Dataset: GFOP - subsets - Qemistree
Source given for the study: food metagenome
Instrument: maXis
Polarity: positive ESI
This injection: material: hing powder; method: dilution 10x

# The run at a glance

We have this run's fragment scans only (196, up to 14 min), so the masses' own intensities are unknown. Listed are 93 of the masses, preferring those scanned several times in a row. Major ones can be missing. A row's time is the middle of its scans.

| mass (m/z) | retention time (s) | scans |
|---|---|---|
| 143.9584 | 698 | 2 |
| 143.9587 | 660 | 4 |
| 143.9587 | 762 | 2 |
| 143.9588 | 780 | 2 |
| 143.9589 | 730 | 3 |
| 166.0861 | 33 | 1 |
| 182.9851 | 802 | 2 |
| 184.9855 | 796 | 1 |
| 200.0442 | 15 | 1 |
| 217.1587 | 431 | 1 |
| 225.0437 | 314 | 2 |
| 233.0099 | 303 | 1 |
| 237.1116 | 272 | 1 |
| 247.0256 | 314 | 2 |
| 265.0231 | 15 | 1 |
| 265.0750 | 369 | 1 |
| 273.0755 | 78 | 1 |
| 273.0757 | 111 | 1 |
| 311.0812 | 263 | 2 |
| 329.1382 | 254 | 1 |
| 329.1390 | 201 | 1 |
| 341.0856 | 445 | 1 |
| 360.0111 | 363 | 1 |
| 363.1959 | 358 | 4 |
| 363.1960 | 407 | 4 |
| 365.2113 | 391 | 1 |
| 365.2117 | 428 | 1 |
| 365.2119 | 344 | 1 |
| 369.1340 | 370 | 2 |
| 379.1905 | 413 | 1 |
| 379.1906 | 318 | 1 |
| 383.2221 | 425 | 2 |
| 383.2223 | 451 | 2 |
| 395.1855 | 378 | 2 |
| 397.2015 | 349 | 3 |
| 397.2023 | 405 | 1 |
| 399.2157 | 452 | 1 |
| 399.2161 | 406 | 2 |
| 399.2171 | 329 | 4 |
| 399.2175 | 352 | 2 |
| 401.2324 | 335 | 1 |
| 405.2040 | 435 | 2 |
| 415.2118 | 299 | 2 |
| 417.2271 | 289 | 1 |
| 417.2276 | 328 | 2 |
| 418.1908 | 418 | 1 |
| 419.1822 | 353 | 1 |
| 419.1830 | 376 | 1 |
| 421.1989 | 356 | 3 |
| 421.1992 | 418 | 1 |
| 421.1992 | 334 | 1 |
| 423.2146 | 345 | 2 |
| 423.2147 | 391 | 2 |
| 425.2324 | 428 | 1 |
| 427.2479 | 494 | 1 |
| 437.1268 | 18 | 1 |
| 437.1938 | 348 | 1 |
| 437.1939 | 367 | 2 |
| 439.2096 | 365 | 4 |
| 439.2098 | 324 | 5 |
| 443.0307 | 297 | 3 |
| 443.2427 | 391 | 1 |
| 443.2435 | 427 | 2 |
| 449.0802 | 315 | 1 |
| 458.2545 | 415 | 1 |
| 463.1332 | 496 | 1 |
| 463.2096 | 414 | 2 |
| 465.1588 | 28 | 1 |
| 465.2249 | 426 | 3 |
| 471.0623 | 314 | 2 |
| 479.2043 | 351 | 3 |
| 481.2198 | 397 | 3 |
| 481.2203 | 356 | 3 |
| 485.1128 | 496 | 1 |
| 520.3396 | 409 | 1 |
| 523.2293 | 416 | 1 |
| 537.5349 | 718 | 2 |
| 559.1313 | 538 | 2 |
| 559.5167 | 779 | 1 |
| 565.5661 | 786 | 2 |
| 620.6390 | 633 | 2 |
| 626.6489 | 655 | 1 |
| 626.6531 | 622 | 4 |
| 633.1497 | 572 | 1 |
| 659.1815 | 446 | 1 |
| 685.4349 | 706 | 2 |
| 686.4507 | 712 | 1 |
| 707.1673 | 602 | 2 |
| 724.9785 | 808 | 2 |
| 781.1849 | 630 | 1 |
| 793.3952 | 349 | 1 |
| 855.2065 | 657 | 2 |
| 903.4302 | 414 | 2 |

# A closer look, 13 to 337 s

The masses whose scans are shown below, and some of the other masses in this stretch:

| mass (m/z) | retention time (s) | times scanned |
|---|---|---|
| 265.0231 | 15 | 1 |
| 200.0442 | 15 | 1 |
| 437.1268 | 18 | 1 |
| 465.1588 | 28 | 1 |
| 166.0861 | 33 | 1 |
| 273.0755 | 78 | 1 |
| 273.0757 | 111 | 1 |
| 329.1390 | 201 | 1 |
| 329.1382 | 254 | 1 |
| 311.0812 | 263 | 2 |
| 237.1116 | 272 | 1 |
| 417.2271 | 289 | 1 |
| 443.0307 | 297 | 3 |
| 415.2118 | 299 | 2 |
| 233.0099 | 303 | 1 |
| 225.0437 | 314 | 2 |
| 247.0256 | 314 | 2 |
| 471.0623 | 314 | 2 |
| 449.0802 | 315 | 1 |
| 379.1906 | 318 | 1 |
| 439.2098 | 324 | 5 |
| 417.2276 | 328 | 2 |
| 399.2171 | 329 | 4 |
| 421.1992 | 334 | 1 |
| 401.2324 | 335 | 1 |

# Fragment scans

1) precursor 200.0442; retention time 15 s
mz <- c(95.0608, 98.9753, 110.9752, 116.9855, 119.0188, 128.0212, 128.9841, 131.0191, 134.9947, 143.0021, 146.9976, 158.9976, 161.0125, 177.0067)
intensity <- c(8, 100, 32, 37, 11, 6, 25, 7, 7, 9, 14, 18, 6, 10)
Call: Probably not a sample metabolite as such: calcium adduct ion, CaC4H13N2O3Na+.

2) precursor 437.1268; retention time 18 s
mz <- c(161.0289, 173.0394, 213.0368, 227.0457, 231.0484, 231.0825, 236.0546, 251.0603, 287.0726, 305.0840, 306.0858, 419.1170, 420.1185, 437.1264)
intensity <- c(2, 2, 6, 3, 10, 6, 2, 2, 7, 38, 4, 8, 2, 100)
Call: Tentative composition C15H26NaO13+. Likely class: Organooxygen compounds.
Fragment ions: 213.0368: C7H10NaO6+; 231.0825: C8H16NaO6+; 287.0726: C10H16NaO8+; 305.0840: C10H18NaO9+; 419.1170: C15H24NaO12+ (H2O lost); 437.1264: C15H26NaO13+ precursor

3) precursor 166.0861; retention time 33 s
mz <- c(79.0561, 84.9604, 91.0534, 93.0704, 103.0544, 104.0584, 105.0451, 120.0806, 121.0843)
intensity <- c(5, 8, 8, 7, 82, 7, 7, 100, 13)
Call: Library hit: Phenylalanine; C9H11NO2; [M+H]+; NC(Cc1ccccc1)C(=O)O. Class: Carboxylic acids and derivatives.
Fragment ions: 91.0534: C7H7+ benzyl/tropylium; 93.0704: C7H9+ from *Cc1ccccc1; 103.0544: C8H7+ (CH5NO2 lost); 120.0806: C8H10N+ phenylalanine immonium

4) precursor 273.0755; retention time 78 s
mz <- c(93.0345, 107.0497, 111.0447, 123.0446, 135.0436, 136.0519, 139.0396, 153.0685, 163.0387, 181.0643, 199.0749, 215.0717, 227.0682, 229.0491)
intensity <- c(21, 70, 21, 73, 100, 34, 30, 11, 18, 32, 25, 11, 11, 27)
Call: C15H13O5+; most likely C15H12O5 as [M+H]+. No structure assigned.
Fragment ions: 93.0345: C6H5O+; 107.0497: C7H7O+; 111.0447: C6H7O2+; 123.0446: C7H7O2+; 135.0436: C8H7O2+; 136.0519: C8H8O2+•; 139.0396: C7H7O3+; 181.0643: C13H9O+ (C2H4O4 lost); 199.0749: C13H11O2+ (C2H2O3 lost); 229.0491: C13H9O4+ (C2H4O lost)

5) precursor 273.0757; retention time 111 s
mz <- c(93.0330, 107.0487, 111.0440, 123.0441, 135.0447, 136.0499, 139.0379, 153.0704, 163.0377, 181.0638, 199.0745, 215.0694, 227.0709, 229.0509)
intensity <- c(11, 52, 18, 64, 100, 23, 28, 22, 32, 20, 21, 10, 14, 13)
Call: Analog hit: piceatannol | Oc1cc(O)cc(C=Cc2ccc(O)c(O)c2)c1 | [M+H]+ | delta +27.9949 | +CO. Ion C15H13O5+, neutral C15H12O5. Treat the relationship as a lead only.
Fragment ions: 107.0487: C7H7O+; 111.0440: C6H7O2+; 123.0441: C7H7O2+; 135.0447: C8H7O2+; 139.0379: C7H7O3+; 153.0704: C12H9+; 181.0638: C13H9O+ (C2H4O4 lost); 199.0745: C13H11O2+ (C2H2O3 lost); 227.0709: C14H11O3+ (CH2O2 lost)

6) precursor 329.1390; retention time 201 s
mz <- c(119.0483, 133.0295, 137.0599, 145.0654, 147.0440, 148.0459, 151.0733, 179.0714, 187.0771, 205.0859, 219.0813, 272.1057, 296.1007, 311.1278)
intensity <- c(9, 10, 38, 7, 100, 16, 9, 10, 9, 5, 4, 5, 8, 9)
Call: Ion formula C19H21O5+; adduct and structure open.
Fragment ions: 119.0483: C8H7O+; 137.0599: C8H9O2+; 145.0654: C10H9O+; 147.0440: C9H7O2+; 179.0714: C10H11O3+; 205.0859: C12H13O3+; 219.0813: C16H11O+; 311.1278: C19H19O4+ (H2O lost)
Structure candidates, most likely first: 1-hydroxy-1,5-bis(4-hydroxy-3-methoxyphenyl)pentan-3-one, COc1cc(CCC(=O)CC(O)c2ccc(O)c(OC)c2)ccc1O as [M+H-H2O]+ (21%); COc1cc(CCCOC(=O)C=Cc2ccc(O)cc2)ccc1O as [M+H]+ (3%); other (76%)

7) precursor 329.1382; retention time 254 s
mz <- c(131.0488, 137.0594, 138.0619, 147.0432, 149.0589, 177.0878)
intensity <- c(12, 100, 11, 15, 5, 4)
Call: Tentative composition C19H21O5+.
Fragment ions: 131.0488: C9H7O+; 137.0594: C8H9O2+; 147.0432: C9H7O2+; 149.0589: C9H9O2+

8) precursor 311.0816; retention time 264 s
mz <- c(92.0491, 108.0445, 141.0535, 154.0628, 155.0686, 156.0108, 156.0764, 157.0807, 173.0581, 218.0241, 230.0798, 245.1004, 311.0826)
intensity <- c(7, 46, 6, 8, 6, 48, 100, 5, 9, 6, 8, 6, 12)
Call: [M+H]+ of C12H14N4O4S, probably Sulfadimethoxine, COc1cc(NS(=O)(=O)c2ccc(N)cc2)nc(OC)n1. Likely class: Benzene and substituted derivatives.
Fragment ions: 92.0491: C6H6N+ from *c1ccc(N)cc1; 108.0445: C6H6NO+; 156.0108: C6H6NO2S+ from *S(=O)(=O)c1ccc(N)cc1; 156.0764: C6H10N3O2+ from *Nc1cc(OC)nc(OC)n1; 218.0241: C6H8N3O4S+ from *S(=O)(=O)Nc1cc(OC)nc(OC)n1; 311.0826: C12H15N4O4S+ precursor
Structure candidates for C12H14N4O4S [M+H]+, most likely first: Sulfadimethoxine, COc1cc(NS(=O)(=O)c2ccc(N)cc2)nc(OC)n1 (79%); sulphamoprine, COc1cc(OC)nc(NS(=O)(=O)c2ccc(N)cc2)n1 (9%); Sulfadoxine, COc1ncnc(NS(=O)(=O)c2ccc(N)cc2)c1OC (5%); other (7%)

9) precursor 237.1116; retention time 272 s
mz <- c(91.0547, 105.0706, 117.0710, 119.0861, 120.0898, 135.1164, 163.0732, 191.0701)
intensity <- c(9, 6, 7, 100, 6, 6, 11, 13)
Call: C13H17O4+; most likely C13H16O4 as [M+H]+. No structure assigned.
Fragment ions: 91.0547: C7H7+; 105.0706: C8H9+; 119.0861: C9H11+; 135.1164: C10H15+; 191.0701: C11H11O3+ (C2H6O lost)

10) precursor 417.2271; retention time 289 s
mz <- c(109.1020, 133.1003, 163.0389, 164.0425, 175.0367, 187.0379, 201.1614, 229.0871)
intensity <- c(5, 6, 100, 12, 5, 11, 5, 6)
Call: C24H33O6+; most likely C24H32O6 as [M+H]+. No structure assigned.
Fragment ions: 109.1020: C8H13+; 133.1003: C10H13+; 187.0379: C11H7O3+; 229.0871: C14H13O3+
Structure candidates for C24H32O6 [M+H]+, most likely first: CC(=CCOc1ccc2ccc(=O)oc2c1)CC=CC(C)(O)CCC(O)C(C)(C)O (13%); CC(=CC(O)CC(C)=CCOc1ccc2ccc(=O)oc2c1)CCC(O)C(C)(C)O (in silico) (4%); other (83%)

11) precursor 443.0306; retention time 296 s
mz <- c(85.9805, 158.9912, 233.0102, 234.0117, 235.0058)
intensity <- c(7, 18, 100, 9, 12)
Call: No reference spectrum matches. Ranked ion formulas (unconfirmed): C21H10F3N2O4S+ 0.40.

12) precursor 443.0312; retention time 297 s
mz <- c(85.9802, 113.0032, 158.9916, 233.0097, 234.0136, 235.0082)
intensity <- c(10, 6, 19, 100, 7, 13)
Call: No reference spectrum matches. Ranked ion formulas (unconfirmed): C17H16ClN2O8S+ 0.09.

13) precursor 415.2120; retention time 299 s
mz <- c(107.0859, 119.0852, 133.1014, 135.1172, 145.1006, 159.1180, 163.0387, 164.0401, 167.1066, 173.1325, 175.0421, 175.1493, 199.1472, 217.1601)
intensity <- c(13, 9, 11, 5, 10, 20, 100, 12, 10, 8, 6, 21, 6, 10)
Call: C24H31O6+; most likely C24H30O6 as [M+H]+. No structure assigned.
Fragment ions: 107.0859: C8H11+; 119.0852: C9H11+; 133.1014: C10H13+; 135.1172: C10H15+; 145.1006: C11H13+; 167.1066: C10H15O2+; 173.1325: C13H17+; 199.1472: C15H19+

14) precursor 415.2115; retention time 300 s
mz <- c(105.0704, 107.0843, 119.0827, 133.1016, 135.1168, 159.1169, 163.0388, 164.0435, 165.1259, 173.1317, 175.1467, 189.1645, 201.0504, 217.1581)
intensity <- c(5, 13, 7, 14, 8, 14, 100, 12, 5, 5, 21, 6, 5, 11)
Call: C24H31O6+; most likely C24H30O6 as [M+H]+. No structure assigned.
Fragment ions: 105.0704: C8H9+; 133.1016: C10H13+; 135.1168: C10H15+; 159.1169: C12H15+; 173.1317: C13H17+; 189.1645: C14H21+; 217.1581: C15H21O+

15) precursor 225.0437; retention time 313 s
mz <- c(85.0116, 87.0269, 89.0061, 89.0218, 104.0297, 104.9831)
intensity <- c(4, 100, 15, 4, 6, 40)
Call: Tentative composition C8H17OS3+. Likely class: Sulfoxides.
Fragment ions: 85.0116: C4H5S+; 87.0269: C4H7S+; 89.0061: C3H5OS+; 104.9831: C3H5S2+
Structure candidates for C8H16OS3 [M+H]+, most likely first: Foetisulfide A, CCC(C)SSCC=C[S+](C)[O-] (43%); other (57%)

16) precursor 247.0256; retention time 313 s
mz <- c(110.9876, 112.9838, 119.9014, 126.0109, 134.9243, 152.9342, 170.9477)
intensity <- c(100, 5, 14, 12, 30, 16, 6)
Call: Likely inorganic or metal-containing ion.

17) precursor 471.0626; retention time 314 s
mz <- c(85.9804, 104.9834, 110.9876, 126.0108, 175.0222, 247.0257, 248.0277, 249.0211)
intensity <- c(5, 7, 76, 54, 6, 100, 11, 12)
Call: Tentative composition C22H17Cl2N4O4+.
Fragment ions: 110.9876: C5H2ClN+•; 126.0108: C6H5ClN+

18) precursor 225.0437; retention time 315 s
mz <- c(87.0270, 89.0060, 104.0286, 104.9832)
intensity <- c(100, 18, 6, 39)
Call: Tentative composition C8H17OS3+.
Fragment ions: 87.0270: C4H7S+; 89.0060: C3H5OS+; 104.9832: C3H5S2+
Structure candidates for C8H16OS3 [M+H]+, most likely first: Foetisulfide A, CCC(C)SSCC=C[S+](C)[O-] (43%); other (57%)

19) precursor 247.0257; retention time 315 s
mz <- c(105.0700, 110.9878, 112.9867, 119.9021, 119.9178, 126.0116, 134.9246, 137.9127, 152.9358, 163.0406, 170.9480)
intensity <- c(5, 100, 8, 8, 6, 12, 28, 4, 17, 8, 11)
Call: Likely inorganic or metal-containing ion.

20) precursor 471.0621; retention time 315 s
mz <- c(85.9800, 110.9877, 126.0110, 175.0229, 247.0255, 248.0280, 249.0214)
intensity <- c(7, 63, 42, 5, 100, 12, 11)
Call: Tentative composition C22H17Cl2N4O4+.
Fragment ions: 85.9800: C3HClN+; 110.9877: C5H2ClN+•; 126.0110: C6H5ClN+

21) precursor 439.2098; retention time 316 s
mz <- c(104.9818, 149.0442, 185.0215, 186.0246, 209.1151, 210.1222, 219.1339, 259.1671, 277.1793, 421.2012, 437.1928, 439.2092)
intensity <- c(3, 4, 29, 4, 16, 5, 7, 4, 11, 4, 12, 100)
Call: Ion formula C24H32NaO6+; adduct and structure open. Likely class: Prenol lipids.
Fragment ions: 104.9818: C2HO5+; 149.0442: C5H9O5+; 185.0215: C9H6NaO3+; 209.1151: C10H18NaO3+; 259.1671: C15H24NaO2+; 277.1793: C17H25O3+; 421.2012: C24H30NaO5+ (H2O lost); 439.2092: C24H32NaO6+ precursor

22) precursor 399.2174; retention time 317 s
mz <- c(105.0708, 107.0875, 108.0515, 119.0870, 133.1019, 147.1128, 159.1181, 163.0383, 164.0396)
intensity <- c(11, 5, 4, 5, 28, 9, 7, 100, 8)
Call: C24H31O5+; most likely C24H30O5 as [M+H]+. No structure assigned.
Fragment ions: 105.0708: C8H9+; 133.1019: C10H13+
Structure candidates for C24H30O5 [M+H]+, most likely first: Gumosin, CC1(O)C=CC2C(C)(C)C(O)CCC2(C)C1COc1ccc2ccc(=O)oc2c1 (5%); C=C(C)C(CCC(C)=CCCC(C)=CCOc1ccc2ccc(=O)oc2c1)OO (4%); CC(=CCCC(C)=CCOc1ccc2ccc(=O)oc2c1)CC=CC(C)(C)OO (4%); other (87%)

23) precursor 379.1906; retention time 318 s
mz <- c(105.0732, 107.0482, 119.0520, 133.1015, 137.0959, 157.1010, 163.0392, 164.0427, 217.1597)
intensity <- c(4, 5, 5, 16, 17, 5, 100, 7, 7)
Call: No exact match. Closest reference: 7-[(6-hydroxy-2,5,5,8a-tetramethyl-1,4,4a,6,7,8-hexahydronaphthalen-1-yl)methoxy]chromen-2-one, CC1=CCC2C(C)(C)C(O)CCC2(C)C1COc1ccc2ccc(=O)oc2c1 ([M+H-H2O]+ 365.2111), shifted by +13.9793 (+O -H2). That gives C24H27O4+. The link is tentative.
Fragment ions: 107.0482: C7H7O+; 133.1015: C10H13+; 137.0959: C9H13O+; 217.1597: C15H21O+

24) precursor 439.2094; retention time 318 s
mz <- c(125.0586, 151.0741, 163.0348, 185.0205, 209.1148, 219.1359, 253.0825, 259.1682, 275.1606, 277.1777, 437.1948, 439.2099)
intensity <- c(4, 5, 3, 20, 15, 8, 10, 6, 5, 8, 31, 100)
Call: C24H32NaO6+; most likely C24H32O6 as [M+Na]+. No structure assigned. Likely class: Prenol lipids.
Fragment ions: 125.0586: C7H9O2+; 185.0205: C9H6NaO3+; 209.1148: C10H18NaO3+; 219.1359: C12H20NaO2+; 253.0825: C14H14NaO3+; 275.1606: C15H24NaO3+; 277.1777: C15H26NaO3+; 439.2099: C24H32NaO6+ precursor
Structure candidates for C24H32O6 [M+Na]+, most likely first: CC(=CC(O)CC(C)=CCOc1ccc2ccc(=O)oc2c1)CCC(O)C(C)(C)O (in silico) (15%); CC(=CCOc1ccc2ccc(=O)oc2c1)CC=CC(C)(O)CCC(O)C(C)(C)O (5%); other (80%)

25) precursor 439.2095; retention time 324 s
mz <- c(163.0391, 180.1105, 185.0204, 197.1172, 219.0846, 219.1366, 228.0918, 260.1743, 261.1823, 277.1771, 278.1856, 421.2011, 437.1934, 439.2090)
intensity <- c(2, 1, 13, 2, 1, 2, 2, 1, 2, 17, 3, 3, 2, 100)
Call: C24H32NaO6+; most likely C24H32O6 as [M+Na]+. No structure assigned.
Fragment ions: 185.0204: C9H6NaO3+; 197.1172: C11H17O3+; 219.0846: C7H16NaO6+; 261.1823: C15H26NaO2+; 277.1771: C15H26NaO3+; 421.2011: C24H30NaO5+ (H2O lost); 439.2090: C24H32NaO6+ precursor
Structure candidates for C24H32O6 [M+Na]+, most likely first: CC(=CCOc1ccc2ccc(=O)oc2c1)CC=CC(C)(O)CCC(O)C(C)(C)O (13%); other (87%)

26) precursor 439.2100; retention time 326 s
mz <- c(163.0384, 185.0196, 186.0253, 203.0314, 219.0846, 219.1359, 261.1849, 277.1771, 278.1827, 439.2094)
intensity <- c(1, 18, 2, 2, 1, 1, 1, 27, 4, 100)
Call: C24H32NaO6+; most likely C24H32O6 as [M+Na]+. No structure assigned.
Fragment ions: 185.0196: C9H6NaO3+; 203.0314: C9H8NaO4+; 219.0846: C7H16NaO6+; 219.1359: C12H20NaO2+; 261.1849: C17H25O2+; 277.1771: C15H26NaO3+; 439.2094: C24H32NaO6+ precursor
Structure candidates for C24H32O6 [M+Na]+, most likely first: CC(=CCOc1ccc2ccc(=O)oc2c1)CC=CC(C)(O)CCC(O)C(C)(C)O (13%); other (87%)

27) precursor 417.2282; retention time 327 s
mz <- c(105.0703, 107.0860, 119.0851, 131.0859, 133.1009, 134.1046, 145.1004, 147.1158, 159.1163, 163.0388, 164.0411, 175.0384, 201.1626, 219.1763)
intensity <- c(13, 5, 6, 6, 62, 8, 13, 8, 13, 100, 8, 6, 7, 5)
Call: Appears at about the same time as scan 24, and together they fit one molecule, C24H32O6, as [M+Na]+ there and [M+H]+ here. So this ion is probably C24H33O6+.
Fragment ions: 105.0703: C8H9+; 107.0860: C8H11+; 119.0851: C9H11+; 131.0859: C10H11+; 133.1009: C10H13+; 145.1004: C11H13+; 147.1158: C11H15+; 159.1163: C12H15+; 175.0384: C10H7O3+; 201.1626: C15H21+
Structure candidates for C24H32O6 [M+H]+, most likely first: CC(=CCOc1ccc2ccc(=O)oc2c1)CC=CC(C)(O)CCC(O)C(C)(C)O (13%); CC(=CC(O)CC(C)=CCOc1ccc2ccc(=O)oc2c1)CCC(O)C(C)(C)O (in silico) (4%); other (83%)

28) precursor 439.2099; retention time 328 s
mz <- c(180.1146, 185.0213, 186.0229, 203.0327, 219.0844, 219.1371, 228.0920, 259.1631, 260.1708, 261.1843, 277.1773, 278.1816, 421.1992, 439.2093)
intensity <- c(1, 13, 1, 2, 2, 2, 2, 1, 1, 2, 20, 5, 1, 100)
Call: C24H32NaO6+; most likely C24H32O6 as [M+Na]+. No structure assigned.
Fragment ions: 185.0213: C9H6NaO3+; 219.0844: C7H16NaO6+; 219.1371: C14H19O2+; 261.1843: C17H25O2+; 277.1773: C15H26NaO3+; 421.1992: C24H30NaO5+ (H2O lost); 439.2093: C24H32NaO6+ precursor
Structure candidates for C24H32O6 [M+Na]+, most likely first: CC(=CCOc1ccc2ccc(=O)oc2c1)CC=CC(C)(O)CCC(O)C(C)(C)O (13%); other (87%)

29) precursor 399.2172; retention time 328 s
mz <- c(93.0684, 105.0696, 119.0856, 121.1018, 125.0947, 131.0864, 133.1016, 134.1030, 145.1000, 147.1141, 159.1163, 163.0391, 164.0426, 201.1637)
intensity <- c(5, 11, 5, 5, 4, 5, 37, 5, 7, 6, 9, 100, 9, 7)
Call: C24H31O5+; most likely C24H30O5 as [M+H]+. No structure assigned. Likely class: Coumarins and derivatives.
Fragment ions: 105.0696: C8H9+; 119.0856: C9H11+; 121.1018: C9H13+; 131.0864: C10H11+; 133.1016: C10H13+; 159.1163: C12H15+; 201.1637: C15H21+
Structure candidates for C24H30O5 [M+H]+, most likely first: Gumosin, CC1(O)C=CC2C(C)(C)C(O)CCC2(C)C1COc1ccc2ccc(=O)oc2c1 (5%); C=C(C)C(CCC(C)=CCCC(C)=CCOc1ccc2ccc(=O)oc2c1)OO (4%); CC(=CCCC(C)=CCOc1ccc2ccc(=O)oc2c1)CC=CC(C)(C)OO (4%); other (87%)

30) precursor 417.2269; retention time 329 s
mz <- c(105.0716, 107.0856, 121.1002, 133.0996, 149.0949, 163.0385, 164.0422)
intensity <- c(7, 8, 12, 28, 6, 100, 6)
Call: Appears at about the same time as scan 24, and the two masses fit one molecule, C24H32O6, as [M+Na]+ there and [M+H]+ here. So this ion is probably C24H33O6+.
Fragment ions: 107.0856: C8H11+; 121.1002: C9H13+
Structure candidates for C24H32O6 [M+H]+, most likely first: CC(=CCOc1ccc2ccc(=O)oc2c1)CC=CC(C)(O)CCC(O)C(C)(C)O (13%); CC(=CC(O)CC(C)=CCOc1ccc2ccc(=O)oc2c1)CCC(O)C(C)(C)O (in silico) (4%); other (83%)

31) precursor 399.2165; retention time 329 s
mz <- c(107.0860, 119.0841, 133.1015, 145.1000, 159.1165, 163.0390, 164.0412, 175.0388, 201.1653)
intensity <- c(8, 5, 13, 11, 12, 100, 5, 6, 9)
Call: C24H31O5+; most likely C24H30O5 as [M+H]+. No structure assigned. Likely class: Coumarins and derivatives.
Fragment ions: 107.0860: C8H11+; 133.1015: C10H13+; 159.1165: C12H15+; 175.0388: C10H7O3+
Structure candidates for C24H30O5 [M+H]+, most likely first: Gumosin, CC1(O)C=CC2C(C)(C)C(O)CCC2(C)C1COc1ccc2ccc(=O)oc2c1 (5%); C=C(C)C(CCC(C)=CCCC(C)=CCOc1ccc2ccc(=O)oc2c1)OO (4%); CC(=CCCC(C)=CCOc1ccc2ccc(=O)oc2c1)CC=CC(C)(C)OO (4%); other (87%)

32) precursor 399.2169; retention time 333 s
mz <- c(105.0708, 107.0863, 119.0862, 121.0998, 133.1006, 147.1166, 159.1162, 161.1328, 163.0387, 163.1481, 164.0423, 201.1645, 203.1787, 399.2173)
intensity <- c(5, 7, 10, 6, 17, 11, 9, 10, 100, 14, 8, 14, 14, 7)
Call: C24H31O5+; most likely C24H30O5 as [M+H]+. No structure assigned. Likely class: Coumarins and derivatives.
Fragment ions: 105.0708: C8H9+; 107.0863: C8H11+; 119.0862: C9H11+; 133.1006: C10H13+; 147.1166: C11H15+; 159.1162: C12H15+; 161.1328: C12H17+; 163.1481: C12H19+; 201.1645: C15H21+; 203.1787: C15H23+; 399.2173: C24H31O5+ precursor
Structure candidates for C24H30O5 [M+H]+, most likely first: Gumosin, CC1(O)C=CC2C(C)(C)C(O)CCC2(C)C1COc1ccc2ccc(=O)oc2c1 (5%); C=C(C)C(CCC(C)=CCCC(C)=CCOc1ccc2ccc(=O)oc2c1)OO (4%); CC(=CCCC(C)=CCOc1ccc2ccc(=O)oc2c1)CC=CC(C)(C)OO (4%); other (87%)

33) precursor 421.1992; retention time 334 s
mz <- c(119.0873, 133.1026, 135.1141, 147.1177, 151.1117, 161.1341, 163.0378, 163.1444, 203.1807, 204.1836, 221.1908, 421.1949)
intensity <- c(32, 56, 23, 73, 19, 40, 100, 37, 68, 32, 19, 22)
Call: This mass peaks at the same time as that of scan 22, and together they fit one molecule, C24H30O5, as [M+H]+ there and [M+Na]+ here. The ion is then C24H30NaO5+.

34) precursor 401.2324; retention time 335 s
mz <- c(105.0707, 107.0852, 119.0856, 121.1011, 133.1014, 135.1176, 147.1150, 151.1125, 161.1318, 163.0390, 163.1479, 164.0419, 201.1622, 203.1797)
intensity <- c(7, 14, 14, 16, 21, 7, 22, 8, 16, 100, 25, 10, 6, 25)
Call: [M+H]+ of 7-[(2,6-dihydroxy-2,5,5,8a-tetramethyl-3,4,4a,6,7,8-hexahydro-1H-naphthalen-1-yl)methoxy]chromen-2-one (C24H32O5); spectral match. CC1(O)CCC2C(C)(C)C(O)CCC2(C)C1COc1ccc2ccc(=O)oc2c1. (Phenylpropanoids and polyketides / Coumarins and derivatives).
Fragment ions: 105.0707: C8H9+; 107.0852: C8H11+; 119.0856: C9H11+; 121.1011: C9H13+; 133.1014: C10H13+; 135.1176: C10H15+; 151.1125: C10H15O+; 161.1318: C12H17+; 163.1479: C12H19+; 203.1797: C15H23+

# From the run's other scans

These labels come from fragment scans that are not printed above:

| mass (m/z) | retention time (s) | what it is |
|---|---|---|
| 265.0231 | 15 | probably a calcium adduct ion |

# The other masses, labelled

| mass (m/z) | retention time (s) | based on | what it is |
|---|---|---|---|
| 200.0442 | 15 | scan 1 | probably a calcium adduct ion |
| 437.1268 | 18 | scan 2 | tentatively C15H26NaO13+ |
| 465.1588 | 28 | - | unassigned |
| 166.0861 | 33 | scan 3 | putatively Phenylalanine, C9H11NO2 [M+H]+ |
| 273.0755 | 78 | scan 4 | probably C15H12O5 [M+H]+ |
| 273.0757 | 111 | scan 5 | probably C15H12O5 [M+H]+ |
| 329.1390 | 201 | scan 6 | C19H21O5+ |
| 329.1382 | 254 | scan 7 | tentatively C19H21O5+ |
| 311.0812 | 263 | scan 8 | likely Sulfadimethoxine, C12H14N4O4S [M+H]+, often an added standard |
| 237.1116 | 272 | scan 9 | probably C13H16O4 [M+H]+ |
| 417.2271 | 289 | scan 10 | probably C24H32O6 [M+H]+ |
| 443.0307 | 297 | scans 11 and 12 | unassigned |
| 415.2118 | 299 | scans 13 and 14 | probably C24H30O6 [M+H]+ |
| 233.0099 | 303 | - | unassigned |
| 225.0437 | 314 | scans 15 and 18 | tentatively C8H17OS3+ |
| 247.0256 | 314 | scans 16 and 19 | probably an inorganic or metal-containing ion |
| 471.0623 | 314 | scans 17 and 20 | tentatively C22H17Cl2N4O4+ |
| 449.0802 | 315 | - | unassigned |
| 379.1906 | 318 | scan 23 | C24H27O4+ |
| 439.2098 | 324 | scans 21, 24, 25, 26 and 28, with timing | probably [M+Na]+ of the molecule that gives 417.2276 (C24H32O6) |
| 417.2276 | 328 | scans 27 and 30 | probably C24H32O6 [M+H]+ |
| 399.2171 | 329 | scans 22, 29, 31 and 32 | probably C24H30O5 [M+H]+ |
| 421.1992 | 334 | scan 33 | tentatively C24H30NaO5+ |
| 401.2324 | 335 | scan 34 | putatively 7-[(2,6-dihydroxy-2,5,5,8a-tetramethyl-3,4,4a,6,7,8-hexahydro-1H-naphthalen-1-yl)methoxy]chromen-2-one, C24H32O5 [M+H]+ |

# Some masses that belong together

- At 328 s, 2 masses probably come from one molecule, C24H32O6: 417.2276 [M+H]+ and 439.2098 [M+Na]+.